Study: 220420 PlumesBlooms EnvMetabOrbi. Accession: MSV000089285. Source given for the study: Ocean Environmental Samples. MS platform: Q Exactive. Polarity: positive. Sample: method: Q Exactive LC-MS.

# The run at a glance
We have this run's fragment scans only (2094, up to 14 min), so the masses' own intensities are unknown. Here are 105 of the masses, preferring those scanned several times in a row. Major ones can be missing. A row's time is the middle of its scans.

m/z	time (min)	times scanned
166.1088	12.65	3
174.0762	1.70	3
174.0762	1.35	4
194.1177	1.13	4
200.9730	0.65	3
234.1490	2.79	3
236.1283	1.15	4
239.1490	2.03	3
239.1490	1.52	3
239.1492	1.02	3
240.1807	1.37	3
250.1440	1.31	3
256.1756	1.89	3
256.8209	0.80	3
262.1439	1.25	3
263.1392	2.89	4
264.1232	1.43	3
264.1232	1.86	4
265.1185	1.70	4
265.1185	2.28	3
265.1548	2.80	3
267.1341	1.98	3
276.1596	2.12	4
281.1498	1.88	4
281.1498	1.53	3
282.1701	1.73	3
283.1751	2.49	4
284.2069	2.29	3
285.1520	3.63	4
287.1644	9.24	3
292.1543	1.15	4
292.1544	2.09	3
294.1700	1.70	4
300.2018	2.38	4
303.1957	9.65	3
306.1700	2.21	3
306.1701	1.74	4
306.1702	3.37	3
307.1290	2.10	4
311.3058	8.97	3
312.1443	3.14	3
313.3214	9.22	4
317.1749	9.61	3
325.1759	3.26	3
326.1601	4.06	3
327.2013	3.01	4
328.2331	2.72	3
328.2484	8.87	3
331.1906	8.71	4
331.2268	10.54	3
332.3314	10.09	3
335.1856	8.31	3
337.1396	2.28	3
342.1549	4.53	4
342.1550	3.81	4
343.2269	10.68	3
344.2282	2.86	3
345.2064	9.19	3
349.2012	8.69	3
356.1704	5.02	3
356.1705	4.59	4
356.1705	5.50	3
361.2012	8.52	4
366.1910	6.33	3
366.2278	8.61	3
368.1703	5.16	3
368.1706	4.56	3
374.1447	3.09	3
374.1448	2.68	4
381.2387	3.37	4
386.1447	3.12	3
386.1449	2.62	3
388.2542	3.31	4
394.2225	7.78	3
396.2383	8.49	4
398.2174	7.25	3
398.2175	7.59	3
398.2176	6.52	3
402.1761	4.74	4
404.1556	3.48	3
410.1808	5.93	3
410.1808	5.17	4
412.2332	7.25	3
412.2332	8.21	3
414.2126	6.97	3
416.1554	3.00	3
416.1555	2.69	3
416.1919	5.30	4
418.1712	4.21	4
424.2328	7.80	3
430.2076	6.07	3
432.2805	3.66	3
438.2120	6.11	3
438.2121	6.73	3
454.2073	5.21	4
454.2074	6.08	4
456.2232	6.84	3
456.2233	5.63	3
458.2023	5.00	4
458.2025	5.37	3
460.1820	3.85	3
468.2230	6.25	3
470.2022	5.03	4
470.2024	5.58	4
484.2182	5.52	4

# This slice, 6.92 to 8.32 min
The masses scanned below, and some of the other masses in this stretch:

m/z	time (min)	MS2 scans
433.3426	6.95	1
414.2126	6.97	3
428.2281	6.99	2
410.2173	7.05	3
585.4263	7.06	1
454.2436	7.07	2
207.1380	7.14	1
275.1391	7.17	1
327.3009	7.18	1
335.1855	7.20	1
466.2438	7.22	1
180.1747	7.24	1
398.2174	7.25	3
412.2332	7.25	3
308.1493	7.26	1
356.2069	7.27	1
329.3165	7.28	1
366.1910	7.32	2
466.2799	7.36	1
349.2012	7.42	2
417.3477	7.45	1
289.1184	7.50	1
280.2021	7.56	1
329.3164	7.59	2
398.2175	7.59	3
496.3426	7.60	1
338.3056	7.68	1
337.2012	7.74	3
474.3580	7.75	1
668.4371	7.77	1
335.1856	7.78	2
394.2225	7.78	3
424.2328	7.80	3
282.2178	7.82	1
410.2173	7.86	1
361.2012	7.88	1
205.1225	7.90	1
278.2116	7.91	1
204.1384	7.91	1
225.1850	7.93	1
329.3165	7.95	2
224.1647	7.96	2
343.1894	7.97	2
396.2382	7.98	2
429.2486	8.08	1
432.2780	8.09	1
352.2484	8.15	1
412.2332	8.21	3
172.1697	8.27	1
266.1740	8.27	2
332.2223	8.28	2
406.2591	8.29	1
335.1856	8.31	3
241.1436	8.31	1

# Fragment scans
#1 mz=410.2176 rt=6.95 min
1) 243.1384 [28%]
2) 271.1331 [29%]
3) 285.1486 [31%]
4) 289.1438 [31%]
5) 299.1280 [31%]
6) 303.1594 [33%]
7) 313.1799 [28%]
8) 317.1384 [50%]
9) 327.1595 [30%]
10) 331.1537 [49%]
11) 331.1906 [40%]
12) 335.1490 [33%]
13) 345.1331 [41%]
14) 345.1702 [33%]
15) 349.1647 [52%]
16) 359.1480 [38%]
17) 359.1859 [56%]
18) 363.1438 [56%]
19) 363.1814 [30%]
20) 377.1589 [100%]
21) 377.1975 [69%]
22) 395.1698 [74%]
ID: Ion C21H32NO7+, likely [M+NH4]+ of C21H28O7; structure open. This scan alone may not settle the call.

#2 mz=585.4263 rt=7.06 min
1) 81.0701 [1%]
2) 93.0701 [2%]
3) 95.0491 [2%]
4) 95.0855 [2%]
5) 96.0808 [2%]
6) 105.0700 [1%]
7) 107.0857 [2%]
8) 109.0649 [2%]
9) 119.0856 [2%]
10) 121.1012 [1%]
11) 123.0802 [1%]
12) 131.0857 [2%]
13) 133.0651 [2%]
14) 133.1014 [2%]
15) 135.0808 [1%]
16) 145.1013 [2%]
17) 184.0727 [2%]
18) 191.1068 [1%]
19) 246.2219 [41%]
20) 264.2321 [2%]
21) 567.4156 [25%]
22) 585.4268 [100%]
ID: Assigned product ions: 567.4156 C35H55N2O4+, 246.2219 C17H28N+. Ion formula C35H57N2O5+; adduct and structure open.

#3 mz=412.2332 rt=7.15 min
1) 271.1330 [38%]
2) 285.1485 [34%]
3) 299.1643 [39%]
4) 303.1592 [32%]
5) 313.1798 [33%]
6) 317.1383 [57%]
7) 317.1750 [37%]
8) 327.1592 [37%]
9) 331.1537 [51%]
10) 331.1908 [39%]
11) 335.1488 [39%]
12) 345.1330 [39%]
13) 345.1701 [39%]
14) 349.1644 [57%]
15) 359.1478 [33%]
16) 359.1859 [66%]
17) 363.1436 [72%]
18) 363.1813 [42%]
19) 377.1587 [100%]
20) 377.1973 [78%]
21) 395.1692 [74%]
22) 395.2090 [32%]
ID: Ion C21H34NO7+, likely [M+NH4]+ of C21H30O7; structure open.

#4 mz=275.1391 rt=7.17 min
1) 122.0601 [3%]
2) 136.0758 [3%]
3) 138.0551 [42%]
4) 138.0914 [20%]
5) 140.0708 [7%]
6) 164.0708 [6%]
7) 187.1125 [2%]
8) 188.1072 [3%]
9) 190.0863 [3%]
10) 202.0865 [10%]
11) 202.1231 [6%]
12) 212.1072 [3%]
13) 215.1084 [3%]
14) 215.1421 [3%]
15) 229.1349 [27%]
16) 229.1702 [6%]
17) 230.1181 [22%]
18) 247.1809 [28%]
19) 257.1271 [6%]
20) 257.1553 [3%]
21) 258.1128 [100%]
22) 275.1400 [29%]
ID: Fragment formulas: 258.1128 C15H16NO3+, 230.1181 C14H16NO2+, 202.0865 C12H12NO2+, 140.0708 C7H10NO2+, 138.0914 C8H12NO+, 138.0551 C7H8NO2+. Ion C15H19N2O3+, likely [M+H]+ of C15H18N2O3; structure open.

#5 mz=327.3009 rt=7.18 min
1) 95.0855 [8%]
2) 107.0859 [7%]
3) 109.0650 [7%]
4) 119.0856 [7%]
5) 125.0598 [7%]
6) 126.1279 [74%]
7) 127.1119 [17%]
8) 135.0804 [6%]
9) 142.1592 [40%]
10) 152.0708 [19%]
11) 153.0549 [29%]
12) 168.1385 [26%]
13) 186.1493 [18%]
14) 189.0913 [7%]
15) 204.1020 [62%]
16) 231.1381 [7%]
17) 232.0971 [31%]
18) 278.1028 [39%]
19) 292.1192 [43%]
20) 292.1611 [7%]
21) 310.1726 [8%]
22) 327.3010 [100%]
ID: Best ion formula, uncertain: C19H39N2O2+. This scan alone may not settle the call.

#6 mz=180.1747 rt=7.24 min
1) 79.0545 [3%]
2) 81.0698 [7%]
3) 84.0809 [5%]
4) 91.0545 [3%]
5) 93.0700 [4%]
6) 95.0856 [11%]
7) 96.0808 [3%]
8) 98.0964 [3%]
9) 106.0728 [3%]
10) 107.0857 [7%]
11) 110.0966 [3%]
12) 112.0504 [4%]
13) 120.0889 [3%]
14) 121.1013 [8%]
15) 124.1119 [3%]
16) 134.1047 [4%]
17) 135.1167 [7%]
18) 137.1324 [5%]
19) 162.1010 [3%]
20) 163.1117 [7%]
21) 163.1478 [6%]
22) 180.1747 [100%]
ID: Fragment formulas: 135.1167 C10H15+, 121.1013 C9H13+, 95.0856 C7H11+, 81.0698 C6H9+. Ion formula C12H22N+; adduct and structure open.

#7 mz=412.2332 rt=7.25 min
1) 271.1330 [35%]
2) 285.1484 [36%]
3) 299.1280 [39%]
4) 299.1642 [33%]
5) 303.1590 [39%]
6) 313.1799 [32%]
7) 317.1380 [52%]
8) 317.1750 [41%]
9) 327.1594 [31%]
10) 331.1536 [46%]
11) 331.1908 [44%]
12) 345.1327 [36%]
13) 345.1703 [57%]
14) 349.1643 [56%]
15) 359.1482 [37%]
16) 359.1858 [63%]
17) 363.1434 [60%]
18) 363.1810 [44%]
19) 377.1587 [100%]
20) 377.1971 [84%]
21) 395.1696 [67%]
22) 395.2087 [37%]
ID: Fragments: 377.1971 C21H29O6+, 359.1858 C21H27O5+, 349.1643 C19H25O6+, 345.1703 C20H25O5+. Ion C21H34NO7+, likely [M+NH4]+ of C21H30O7; structure open.

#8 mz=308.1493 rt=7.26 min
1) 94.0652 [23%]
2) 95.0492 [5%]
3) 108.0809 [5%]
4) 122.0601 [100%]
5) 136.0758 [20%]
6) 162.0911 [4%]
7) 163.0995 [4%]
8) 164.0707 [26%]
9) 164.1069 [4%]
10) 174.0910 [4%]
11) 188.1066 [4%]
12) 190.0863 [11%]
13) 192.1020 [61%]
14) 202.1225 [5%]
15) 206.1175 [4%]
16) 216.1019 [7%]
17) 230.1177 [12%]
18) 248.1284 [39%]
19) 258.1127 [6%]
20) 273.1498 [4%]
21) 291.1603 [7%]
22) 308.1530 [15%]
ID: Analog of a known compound (COC(Cc1ccc(NC(C)=O)cc1)C(=O)O); mass difference +70.0419, +C4H6O. (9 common, 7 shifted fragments) Ion C16H22NO5+, neutral C16H21NO5. The link is tentative.

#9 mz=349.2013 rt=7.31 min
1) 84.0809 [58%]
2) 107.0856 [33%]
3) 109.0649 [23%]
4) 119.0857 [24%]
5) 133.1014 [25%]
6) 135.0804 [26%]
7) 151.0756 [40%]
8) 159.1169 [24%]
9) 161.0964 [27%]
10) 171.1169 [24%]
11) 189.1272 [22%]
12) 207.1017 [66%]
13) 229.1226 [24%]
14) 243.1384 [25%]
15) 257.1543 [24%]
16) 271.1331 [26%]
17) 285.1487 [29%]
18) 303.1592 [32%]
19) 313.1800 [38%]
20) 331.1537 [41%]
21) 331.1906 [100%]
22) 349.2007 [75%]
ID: Mass differences fit H2O to 331.1906, 2 H2O to 313.1800, C2H6O to 303.1592. Small ions: 159.1169 C12H15+, 151.0756 C9H11O2+, 135.0804 C9H11O+, 107.0856 C8H11+, 84.0809 C5H10N+. Commonly read as 84.0809 (lysine or pipecolate immonium), though other structures fit.

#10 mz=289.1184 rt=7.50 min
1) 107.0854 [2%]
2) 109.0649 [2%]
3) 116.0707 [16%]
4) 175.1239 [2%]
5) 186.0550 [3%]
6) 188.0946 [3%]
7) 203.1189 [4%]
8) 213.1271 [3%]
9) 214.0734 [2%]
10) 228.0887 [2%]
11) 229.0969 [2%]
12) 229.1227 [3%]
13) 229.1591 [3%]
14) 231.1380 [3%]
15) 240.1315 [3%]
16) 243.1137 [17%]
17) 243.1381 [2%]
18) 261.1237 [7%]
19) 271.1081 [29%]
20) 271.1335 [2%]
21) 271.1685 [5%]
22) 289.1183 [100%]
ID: Assigned product ions: 271.1081 C15H15N2O3+, 243.1137 C14H15N2O2+. Ion C15H17N2O4+, likely [M+H]+ of C15H16N2O4; structure open.

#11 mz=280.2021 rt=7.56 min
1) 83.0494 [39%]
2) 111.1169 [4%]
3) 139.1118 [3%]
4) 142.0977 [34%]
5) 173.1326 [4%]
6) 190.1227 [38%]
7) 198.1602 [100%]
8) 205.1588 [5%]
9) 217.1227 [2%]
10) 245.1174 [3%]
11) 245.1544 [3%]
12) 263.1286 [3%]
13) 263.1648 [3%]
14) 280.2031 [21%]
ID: Fragment formulas: 198.1602 C10H20N3O+, 83.0494 C5H7O+. Ion C15H26N3O2+, likely [M+H]+ of C15H25N3O2; structure open.

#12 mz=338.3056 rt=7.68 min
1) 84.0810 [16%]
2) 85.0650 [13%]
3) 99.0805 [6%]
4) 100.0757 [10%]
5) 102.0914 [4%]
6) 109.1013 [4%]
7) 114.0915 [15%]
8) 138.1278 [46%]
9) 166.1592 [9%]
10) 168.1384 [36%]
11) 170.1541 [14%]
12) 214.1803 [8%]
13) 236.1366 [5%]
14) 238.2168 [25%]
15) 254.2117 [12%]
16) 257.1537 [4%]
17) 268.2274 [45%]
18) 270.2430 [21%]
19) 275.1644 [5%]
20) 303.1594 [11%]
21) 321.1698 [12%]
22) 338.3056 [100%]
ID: Ion formula C21H40NO2+; adduct and structure open.

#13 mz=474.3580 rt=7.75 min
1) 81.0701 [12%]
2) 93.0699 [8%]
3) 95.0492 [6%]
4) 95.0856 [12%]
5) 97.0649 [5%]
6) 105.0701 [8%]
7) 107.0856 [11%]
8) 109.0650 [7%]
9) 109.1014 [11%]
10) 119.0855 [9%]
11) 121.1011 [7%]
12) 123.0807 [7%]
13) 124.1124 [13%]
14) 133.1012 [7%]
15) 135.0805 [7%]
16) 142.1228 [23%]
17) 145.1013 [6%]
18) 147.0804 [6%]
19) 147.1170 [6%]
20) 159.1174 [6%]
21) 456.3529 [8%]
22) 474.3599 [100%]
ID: Assigned product ions: 142.1228 C8H16NO+, 124.1124 C8H14N+, 95.0856 C7H11+, 81.0701 C6H9+. Ion formula C29H48NO4+; adduct and structure open.

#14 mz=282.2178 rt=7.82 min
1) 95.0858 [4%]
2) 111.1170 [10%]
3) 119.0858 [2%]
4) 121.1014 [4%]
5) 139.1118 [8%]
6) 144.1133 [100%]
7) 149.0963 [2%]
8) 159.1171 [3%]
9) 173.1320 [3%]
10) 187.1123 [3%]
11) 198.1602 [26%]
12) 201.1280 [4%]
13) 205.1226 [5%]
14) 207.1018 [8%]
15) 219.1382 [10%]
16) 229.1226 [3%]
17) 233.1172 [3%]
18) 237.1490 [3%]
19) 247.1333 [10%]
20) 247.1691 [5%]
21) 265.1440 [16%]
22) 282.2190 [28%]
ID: Ranked ion formulas (unconfirmed): C15H28N3O2+ 0.22. Small ions: 144.1133 C6H14N3O+, 139.1118 C9H15O+, 111.1170 C8H15+.

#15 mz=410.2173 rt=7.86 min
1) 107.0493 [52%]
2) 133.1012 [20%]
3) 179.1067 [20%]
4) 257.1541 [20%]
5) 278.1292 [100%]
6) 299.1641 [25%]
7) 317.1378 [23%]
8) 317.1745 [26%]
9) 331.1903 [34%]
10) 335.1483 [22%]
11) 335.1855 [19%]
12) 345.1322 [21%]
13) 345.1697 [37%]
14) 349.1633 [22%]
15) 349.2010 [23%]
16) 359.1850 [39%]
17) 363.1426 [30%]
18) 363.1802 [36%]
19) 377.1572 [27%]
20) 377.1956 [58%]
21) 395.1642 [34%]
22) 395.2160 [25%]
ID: Ion C21H32NO7+, likely [M+NH4]+ of C21H28O7; structure open. This scan alone may not settle the call.

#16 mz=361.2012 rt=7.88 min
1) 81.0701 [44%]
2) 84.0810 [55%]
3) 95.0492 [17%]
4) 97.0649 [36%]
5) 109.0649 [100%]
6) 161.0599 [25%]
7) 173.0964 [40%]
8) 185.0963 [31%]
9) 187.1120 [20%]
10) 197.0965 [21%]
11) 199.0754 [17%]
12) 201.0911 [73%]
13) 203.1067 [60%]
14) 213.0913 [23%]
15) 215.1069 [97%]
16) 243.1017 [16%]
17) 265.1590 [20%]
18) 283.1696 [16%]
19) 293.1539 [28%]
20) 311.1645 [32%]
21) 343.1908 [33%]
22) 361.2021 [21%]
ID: Mass differences fit H2O to 343.1908. Small ions: 109.0649 C7H9O+, 97.0649 C6H9O+, 95.0492 C6H7O+, 84.0810 C5H10N+, 81.0701 C6H9+. Commonly read as 84.0810 (lysine or pipecolate immonium), though other structures fit.

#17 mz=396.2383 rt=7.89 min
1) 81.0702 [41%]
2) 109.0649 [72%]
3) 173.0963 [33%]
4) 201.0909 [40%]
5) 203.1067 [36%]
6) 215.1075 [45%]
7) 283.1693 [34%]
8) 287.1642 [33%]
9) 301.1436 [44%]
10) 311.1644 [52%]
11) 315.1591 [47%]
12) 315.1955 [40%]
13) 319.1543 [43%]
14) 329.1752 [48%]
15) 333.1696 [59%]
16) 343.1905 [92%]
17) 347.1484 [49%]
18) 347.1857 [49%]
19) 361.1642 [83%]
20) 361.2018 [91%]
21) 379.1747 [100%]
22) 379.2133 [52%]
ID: Ion C21H34NO6+, likely [M+NH4]+ of C21H30O6; structure open.

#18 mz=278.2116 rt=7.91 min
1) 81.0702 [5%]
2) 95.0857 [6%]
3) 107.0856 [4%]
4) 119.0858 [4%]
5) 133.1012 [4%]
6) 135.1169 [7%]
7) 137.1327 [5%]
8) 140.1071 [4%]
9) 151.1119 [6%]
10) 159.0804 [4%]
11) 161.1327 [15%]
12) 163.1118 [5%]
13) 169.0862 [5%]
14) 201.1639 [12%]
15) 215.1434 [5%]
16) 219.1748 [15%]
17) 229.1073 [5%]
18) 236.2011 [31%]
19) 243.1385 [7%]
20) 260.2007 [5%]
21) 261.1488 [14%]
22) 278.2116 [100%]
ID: Ion C17H28NO2+, likely [M+H]+ of C17H27NO2; structure open.

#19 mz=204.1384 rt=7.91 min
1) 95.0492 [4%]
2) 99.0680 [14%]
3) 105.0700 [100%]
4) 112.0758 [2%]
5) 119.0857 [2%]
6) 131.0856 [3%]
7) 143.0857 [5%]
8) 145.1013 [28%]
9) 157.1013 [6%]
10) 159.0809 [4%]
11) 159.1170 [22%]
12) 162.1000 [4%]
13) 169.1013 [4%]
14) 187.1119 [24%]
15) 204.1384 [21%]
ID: Ion formula C13H18NO+; adduct and structure open.

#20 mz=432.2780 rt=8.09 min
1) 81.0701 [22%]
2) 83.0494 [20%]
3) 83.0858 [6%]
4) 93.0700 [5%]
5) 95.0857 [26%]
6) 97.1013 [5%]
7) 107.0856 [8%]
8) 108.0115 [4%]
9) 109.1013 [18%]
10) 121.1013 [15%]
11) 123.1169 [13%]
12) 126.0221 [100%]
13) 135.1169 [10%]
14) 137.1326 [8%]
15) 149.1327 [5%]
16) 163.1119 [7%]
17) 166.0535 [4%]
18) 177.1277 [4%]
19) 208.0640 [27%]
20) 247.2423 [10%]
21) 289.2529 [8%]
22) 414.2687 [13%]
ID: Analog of FA 18:2 amide of taurine; mass difference +44.0262, +C2H4O. 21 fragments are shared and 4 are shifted. So [M+H]+ of C22H41NO5S. The formula is firmer than the structure.

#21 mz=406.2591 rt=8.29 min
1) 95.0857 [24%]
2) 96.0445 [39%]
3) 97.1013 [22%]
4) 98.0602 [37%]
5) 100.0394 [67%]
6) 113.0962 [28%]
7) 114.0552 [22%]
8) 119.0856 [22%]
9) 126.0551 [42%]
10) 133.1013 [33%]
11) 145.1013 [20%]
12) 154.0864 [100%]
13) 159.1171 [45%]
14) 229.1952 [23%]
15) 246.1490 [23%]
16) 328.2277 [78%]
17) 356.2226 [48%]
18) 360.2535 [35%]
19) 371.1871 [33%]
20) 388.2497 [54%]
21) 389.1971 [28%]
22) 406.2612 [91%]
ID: Ion formula C23H36NO5+; adduct and structure open.

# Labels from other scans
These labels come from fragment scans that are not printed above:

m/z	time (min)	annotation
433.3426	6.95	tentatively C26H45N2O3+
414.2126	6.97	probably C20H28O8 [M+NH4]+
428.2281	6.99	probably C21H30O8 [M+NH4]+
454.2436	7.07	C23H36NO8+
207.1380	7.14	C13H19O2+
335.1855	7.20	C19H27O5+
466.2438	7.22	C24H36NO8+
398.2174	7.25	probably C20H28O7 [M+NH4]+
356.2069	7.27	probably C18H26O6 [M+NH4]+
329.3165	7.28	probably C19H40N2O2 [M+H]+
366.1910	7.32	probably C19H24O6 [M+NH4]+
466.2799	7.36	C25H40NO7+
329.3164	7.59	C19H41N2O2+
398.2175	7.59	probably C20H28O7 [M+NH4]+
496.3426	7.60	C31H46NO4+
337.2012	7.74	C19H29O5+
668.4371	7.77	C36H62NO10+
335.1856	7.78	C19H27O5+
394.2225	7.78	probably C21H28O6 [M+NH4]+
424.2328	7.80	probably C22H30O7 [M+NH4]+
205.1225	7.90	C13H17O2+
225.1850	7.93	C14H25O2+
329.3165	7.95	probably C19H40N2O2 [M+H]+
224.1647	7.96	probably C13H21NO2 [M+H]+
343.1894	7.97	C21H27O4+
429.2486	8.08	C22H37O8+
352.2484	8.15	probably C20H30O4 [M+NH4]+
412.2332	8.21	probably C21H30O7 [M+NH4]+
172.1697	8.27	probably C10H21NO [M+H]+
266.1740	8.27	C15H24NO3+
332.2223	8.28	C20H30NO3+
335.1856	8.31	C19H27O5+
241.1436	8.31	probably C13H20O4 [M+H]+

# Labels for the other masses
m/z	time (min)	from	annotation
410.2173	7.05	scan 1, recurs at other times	probably C21H28O7 [M+NH4]+ (perhaps background, or a peak's tail)
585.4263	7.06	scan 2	C35H57N2O5+
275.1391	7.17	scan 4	probably C15H18N2O3 [M+H]+
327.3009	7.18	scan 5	tentatively C19H39N2O2+
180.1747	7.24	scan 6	C12H22N+
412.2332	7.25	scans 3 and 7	probably C21H30O7 [M+NH4]+
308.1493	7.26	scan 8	C16H22NO5+
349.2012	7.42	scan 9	no label
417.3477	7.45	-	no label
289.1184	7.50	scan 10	probably C15H16N2O4 [M+H]+
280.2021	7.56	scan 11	probably C15H25N3O2 [M+H]+
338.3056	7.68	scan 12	C21H40NO2+
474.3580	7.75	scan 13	C29H48NO4+
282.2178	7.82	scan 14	no label
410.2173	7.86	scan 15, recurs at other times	probably C21H28O7 [M+NH4]+ (perhaps background, or a peak's tail)
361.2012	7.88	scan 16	no label
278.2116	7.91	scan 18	probably C17H27NO2 [M+H]+
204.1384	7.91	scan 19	C13H18NO+
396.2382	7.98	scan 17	probably C21H30O6 [M+NH4]+
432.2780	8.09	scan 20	probably C22H41NO5S [M+H]+
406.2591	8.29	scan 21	C23H36NO5+